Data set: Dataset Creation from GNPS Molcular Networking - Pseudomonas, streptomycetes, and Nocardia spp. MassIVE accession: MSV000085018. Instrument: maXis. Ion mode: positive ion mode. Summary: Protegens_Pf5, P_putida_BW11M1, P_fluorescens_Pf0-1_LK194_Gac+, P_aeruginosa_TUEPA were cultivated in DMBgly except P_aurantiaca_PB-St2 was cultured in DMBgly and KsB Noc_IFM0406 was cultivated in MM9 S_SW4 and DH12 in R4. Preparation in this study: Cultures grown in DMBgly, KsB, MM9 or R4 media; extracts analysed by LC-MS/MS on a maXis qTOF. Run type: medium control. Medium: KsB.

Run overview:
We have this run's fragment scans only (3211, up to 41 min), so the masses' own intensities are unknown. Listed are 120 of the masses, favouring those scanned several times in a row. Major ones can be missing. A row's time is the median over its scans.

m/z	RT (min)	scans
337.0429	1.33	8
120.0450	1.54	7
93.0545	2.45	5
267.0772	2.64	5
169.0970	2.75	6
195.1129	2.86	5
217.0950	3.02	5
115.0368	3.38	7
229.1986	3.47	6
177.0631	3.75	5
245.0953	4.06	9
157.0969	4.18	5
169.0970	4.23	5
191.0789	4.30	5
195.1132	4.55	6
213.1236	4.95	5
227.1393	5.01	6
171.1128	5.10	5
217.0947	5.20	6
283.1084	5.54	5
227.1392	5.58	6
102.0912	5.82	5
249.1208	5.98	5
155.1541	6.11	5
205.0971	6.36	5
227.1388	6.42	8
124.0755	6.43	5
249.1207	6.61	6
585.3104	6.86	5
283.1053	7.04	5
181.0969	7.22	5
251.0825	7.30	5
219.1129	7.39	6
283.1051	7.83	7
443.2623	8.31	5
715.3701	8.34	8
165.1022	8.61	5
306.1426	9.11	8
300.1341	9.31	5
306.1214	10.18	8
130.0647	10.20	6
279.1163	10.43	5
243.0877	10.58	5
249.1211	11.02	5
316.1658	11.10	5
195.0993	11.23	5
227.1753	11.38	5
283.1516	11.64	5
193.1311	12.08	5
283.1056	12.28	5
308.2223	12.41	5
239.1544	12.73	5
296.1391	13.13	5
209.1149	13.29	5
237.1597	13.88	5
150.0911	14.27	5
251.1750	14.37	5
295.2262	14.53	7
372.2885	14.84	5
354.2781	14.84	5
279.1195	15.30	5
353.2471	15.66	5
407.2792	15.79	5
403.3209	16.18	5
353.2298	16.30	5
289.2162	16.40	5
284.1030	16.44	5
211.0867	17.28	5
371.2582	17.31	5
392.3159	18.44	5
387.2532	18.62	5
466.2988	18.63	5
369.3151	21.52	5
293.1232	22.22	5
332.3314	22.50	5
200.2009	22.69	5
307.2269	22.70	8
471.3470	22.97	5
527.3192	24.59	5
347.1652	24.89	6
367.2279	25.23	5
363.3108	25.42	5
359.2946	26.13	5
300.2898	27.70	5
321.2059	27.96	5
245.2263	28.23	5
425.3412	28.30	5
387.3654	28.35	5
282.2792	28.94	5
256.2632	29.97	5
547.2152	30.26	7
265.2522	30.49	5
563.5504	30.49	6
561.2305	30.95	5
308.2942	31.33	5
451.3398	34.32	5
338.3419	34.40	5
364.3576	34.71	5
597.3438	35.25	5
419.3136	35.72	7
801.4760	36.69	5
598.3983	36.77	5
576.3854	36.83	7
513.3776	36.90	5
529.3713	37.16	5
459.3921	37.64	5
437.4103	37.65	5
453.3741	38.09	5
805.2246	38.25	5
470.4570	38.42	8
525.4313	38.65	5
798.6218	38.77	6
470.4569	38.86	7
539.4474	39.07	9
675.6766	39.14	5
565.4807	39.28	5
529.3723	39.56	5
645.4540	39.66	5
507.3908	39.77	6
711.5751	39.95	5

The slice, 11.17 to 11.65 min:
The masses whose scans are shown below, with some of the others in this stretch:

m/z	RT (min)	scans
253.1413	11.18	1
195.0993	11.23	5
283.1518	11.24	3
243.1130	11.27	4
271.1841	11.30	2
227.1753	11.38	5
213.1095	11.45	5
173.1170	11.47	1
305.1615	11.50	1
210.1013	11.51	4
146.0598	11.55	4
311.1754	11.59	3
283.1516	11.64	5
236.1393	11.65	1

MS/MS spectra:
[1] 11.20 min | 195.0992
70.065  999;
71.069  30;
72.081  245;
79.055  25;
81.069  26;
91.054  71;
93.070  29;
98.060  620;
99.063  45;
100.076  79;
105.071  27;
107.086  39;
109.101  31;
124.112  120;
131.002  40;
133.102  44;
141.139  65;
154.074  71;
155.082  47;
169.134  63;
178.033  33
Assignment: By mass alone: 100.076 C5H10NO+, 72.081 C4H10N+, 70.065 C4H8N+.

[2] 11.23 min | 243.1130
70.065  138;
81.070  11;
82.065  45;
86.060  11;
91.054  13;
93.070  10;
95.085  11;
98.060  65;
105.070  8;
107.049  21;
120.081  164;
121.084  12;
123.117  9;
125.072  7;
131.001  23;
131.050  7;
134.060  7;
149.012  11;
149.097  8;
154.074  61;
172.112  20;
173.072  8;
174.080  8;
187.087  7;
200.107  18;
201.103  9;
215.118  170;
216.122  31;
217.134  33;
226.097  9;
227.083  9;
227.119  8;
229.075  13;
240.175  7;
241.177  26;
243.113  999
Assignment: Composition C14H15N2O2+; not identified further. Confidence 0.99.
Assigned peaks:
70.065 C4H8N+
81.070 C6H9+
82.065 C5H8N+
86.060 C4H8NO+
91.054 C7H7+
93.070 C7H9+
98.060 C5H8NO+
105.070 C8H9+
107.049 C7H7O+
120.081 C8H10N+
125.072 C6H9N2O+
131.050 C9H7O+
149.097 C10H13O+
154.074 C7H10N2O2+•
172.112 C12H14N+
173.072 C10H9N2O+
200.107 C13H14NO+
201.103 C12H13N2O+
215.118 C13H15N2O+
243.113 C14H15N2O2+ precursor

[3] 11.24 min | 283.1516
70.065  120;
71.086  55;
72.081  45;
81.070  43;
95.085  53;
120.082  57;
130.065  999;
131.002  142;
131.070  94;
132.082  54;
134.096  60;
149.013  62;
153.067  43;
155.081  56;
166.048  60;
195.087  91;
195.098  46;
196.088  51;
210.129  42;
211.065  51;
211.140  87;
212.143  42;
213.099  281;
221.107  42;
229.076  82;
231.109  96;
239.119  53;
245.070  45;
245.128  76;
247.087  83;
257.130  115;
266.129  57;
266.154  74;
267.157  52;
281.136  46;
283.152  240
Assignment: By mass alone: 134.096 C9H12N+, 130.065 C9H8N+, 71.086 C5H11+, 70.065 C4H8N+.

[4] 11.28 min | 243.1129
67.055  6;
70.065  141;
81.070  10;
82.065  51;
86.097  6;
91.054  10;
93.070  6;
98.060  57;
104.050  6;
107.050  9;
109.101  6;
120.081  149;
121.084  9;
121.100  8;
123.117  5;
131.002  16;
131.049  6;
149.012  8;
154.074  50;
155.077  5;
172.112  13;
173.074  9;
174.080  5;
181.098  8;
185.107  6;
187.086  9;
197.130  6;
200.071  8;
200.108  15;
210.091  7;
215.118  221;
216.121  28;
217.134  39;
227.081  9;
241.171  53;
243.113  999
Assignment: C14H15N2O2+; most likely C14H14N2O2 as [M+H]+. No structure assigned. Confidence 0.71.
Ranked candidates:
cyclo(tyrosyl-prolyl), O=C1NC(Cc2ccc(O)cc2)C(=O)N2CCCC12 as [M+H-H2O]+: 14%
O=C1NC(=Cc2ccccc2)C(=O)N2CCCC12 as [M+H]+: 10%
cyclo(-L-Phe-D-6-Hyp), O=C1C(Cc2ccccc2)N=C(O)C2(O)CCCN12 as [M+H-H2O]+: 3%
none of these: 73%
Assigned peaks:
70.065 C4H8N+
81.070 C6H9+
82.065 C5H8N+
91.054 C7H7+
98.060 C5H8NO+
120.081 C8H10N+
154.074 C7H10N2O2+•
172.112 C12H14N+
200.108 C13H14NO+
215.118 C13H15N2O+
227.081 C13H11N2O2+
243.113 C14H15N2O2+ precursor

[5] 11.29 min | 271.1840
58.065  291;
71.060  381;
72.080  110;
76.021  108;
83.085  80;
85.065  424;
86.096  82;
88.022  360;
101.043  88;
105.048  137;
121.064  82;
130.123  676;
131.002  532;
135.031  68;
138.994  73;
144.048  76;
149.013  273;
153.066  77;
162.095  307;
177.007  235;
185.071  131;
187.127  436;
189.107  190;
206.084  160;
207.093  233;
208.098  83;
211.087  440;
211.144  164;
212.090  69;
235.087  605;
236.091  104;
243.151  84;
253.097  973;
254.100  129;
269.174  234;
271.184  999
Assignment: By mass alone: 86.096 C5H12N+, 83.085 C6H11+, 72.080 C4H10N+, 71.060 C3H7N2+, 58.065 C3H8N+.

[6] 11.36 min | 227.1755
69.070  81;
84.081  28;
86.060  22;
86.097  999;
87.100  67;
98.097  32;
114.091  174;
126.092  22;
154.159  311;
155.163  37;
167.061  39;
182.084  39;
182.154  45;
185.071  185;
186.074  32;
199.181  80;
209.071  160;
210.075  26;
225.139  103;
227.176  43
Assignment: C12H23N2O2+; most likely C12H22N2O2 as [M+H]+. No structure assigned. Confidence 0.95. Class: Carboxylic acids and derivatives.
Ranked candidates for C12H22N2O2 [M+H]+:
Cyclo(L-leucyl-leucyl), CC(C)CC1NC(=O)C(CC(C)C)NC1=O: 51%
Cyclo-(Leu-Ile), CCC(C)C1N=C(O)C(CC(C)C)N=C1O: 4%
none of these: 45%
Assigned peaks:
69.070 C5H9+
86.097 C5H12N+
114.091 C6H12NO+
154.159 C10H20N+
182.154 C11H20NO+
199.181 C11H23N2O+
227.176 C12H23N2O2+ precursor

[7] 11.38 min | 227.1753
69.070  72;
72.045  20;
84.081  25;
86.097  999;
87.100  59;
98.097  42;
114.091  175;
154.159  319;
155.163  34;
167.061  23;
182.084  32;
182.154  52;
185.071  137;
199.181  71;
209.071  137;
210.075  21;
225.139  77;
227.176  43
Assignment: Composition C12H23N2O2+; not identified further. Confidence 1.00. Class: Carboxylic acids and derivatives.
Assigned peaks:
69.070 C5H9+
86.097 C5H12N+
98.097 C6H12N+
114.091 C6H12NO+
154.159 C10H20N+
182.154 C11H20NO+
199.181 C11H23N2O+
227.176 C12H23N2O2+ precursor

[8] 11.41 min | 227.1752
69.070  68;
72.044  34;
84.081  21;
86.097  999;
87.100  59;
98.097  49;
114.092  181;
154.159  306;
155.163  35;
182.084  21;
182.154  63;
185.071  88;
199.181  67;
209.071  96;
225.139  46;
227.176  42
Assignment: Composition C12H23N2O2+; not identified further. Confidence 1.00. Class: Carboxylic acids and derivatives.
Assigned peaks:
69.070 C5H9+
86.097 C5H12N+
98.097 C6H12N+
114.092 C6H12NO+
154.159 C10H20N+
182.154 C11H20NO+
199.181 C11H23N2O+
227.176 C12H23N2O2+ precursor

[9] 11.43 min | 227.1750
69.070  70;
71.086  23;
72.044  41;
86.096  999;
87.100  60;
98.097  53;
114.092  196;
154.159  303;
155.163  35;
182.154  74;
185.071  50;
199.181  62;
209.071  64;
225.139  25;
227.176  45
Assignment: Composition C12H23N2O2+; not identified further. Confidence 1.00. Class: Carboxylic acids and derivatives.
Assigned peaks:
69.070 C5H9+
72.044 C3H6NO+
86.096 C5H12N+
98.097 C6H12N+
114.092 C6H12NO+
154.159 C10H20N+
182.154 C11H20NO+
199.181 C11H23N2O+
227.176 C12H23N2O2+ precursor

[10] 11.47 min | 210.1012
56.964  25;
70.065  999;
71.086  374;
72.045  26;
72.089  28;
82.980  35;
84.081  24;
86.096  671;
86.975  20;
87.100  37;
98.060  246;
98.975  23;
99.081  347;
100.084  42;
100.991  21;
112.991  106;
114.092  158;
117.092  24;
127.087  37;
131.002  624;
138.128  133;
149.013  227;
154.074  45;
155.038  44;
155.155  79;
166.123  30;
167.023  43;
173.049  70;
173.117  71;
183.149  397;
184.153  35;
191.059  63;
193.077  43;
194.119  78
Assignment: By mass alone: 114.092 C6H12NO+, 99.081 C6H11O+, 86.096 C5H12N+, 71.086 C5H11+, 70.065 C4H8N+.

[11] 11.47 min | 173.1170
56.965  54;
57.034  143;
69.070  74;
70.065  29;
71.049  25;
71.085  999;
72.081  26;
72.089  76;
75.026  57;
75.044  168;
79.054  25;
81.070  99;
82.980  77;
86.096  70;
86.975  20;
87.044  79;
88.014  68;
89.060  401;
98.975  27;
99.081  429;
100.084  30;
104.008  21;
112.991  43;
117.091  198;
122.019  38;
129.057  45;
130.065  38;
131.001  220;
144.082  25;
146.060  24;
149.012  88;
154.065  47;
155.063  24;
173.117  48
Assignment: C9H17O3+; most likely C9H16O3 as [M+H]+. No structure assigned. Confidence 0.76.
Ranked candidates:
oxiran-2-ylmethyl hexanoate, CCCCCC(=O)OCC1CO1 as [M+H]+: 8%
[(2R)-2,3-dihydroxypropyl] hexanoate, CCCCCC(=O)OCC(O)CO as [M+H-H2O]+: 4%
none of these: 88%
Assigned peaks:
57.034 C3H5O+
69.070 C5H9+
71.085 C5H11+
75.044 C3H7O2+
81.070 C6H9+
87.044 C4H7O2+
89.060 C4H9O2+
99.081 C6H11O+
117.091 C6H13O2+
173.117 C9H17O3+ precursor

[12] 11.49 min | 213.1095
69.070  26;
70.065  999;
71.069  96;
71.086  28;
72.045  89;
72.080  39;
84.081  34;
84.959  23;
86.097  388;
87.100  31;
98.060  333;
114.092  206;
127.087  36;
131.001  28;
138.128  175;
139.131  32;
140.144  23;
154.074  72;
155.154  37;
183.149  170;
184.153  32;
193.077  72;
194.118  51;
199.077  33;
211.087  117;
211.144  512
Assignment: By mass alone: 70.065 C4H8N+.

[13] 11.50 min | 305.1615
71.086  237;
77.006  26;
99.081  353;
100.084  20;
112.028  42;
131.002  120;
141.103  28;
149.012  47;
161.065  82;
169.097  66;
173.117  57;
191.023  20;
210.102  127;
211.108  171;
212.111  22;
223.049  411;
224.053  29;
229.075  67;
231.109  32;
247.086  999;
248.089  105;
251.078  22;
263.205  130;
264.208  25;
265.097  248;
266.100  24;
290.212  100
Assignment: By mass alone: 99.081 C6H11O+, 71.086 C5H11+.

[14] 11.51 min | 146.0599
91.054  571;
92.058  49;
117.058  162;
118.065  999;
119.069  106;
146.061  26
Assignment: Composition C9H8NO+; not identified further. Confidence 1.00.
Assigned peaks:
91.054 C7H7+
117.058 C8H7N+•
118.065 C8H8N+
146.061 C9H8NO+ precursor

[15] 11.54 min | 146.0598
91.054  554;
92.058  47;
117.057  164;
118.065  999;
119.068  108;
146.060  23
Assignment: Composition C9H8NO+; not identified further. Confidence 1.00.
Assigned peaks:
91.054 C7H7+
117.057 C8H7N+•
118.065 C8H8N+
146.060 C9H8NO+ precursor

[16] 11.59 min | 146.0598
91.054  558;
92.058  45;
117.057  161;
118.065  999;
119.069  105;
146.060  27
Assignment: Composition C9H8NO+; not identified further. Confidence 1.00.
Assigned peaks:
91.054 C7H7+
117.057 C8H7N+•
118.065 C8H8N+
146.060 C9H8NO+ precursor

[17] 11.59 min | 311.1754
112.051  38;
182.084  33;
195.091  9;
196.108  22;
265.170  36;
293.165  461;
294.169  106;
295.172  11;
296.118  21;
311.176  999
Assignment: C19H23N2O2+; most likely C19H22N2O2 as [M+H]+. No structure assigned. Confidence 0.94.
Ranked candidates for C19H22N2O2 [M+H]+:
O=C(O)CCCCCCCc1nccc2c1[nH]c1ccccc12 (in silico): 17%
9-cyclopenta[f]indazol-3-ylnonanoic acid, O=C(O)CCCCCCCCC1=NN=c2cc3c(cc21)=CC=C3: 12%
none of these: 71%
Assigned peaks:
265.170 C18H21N2+
293.165 C19H21N2O+
311.176 C19H23N2O2+ precursor

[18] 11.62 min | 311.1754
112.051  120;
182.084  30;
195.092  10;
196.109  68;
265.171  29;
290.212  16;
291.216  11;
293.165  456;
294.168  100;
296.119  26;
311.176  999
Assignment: C19H23N2O2+; most likely C19H22N2O2 as [M+H]+. No structure assigned. Confidence 0.92.
Ranked candidates for C19H22N2O2 [M+H]+:
O=C(O)CCCCCCCc1nccc2c1[nH]c1ccccc12 (in silico): 17%
9-cyclopenta[f]indazol-3-ylnonanoic acid, O=C(O)CCCCCCCCC1=NN=c2cc3c(cc21)=CC=C3: 12%
none of these: 71%
Assigned peaks:
265.171 C18H21N2+
293.165 C19H21N2O+
311.176 C19H23N2O2+ precursor

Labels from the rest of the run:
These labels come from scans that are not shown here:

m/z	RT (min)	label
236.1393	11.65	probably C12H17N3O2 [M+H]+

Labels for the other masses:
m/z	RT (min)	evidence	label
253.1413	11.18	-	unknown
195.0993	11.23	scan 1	unknown
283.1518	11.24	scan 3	unknown
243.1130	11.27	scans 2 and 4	probably C14H14N2O2 [M+H]+
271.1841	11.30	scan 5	unknown
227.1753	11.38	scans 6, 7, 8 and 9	probably C12H22N2O2 [M+H]+
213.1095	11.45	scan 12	unknown
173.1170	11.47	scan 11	probably C9H16O3 [M+H]+
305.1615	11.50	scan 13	unknown
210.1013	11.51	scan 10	unknown
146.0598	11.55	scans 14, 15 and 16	C9H8NO+
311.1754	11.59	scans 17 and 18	probably C19H22N2O2 [M+H]+
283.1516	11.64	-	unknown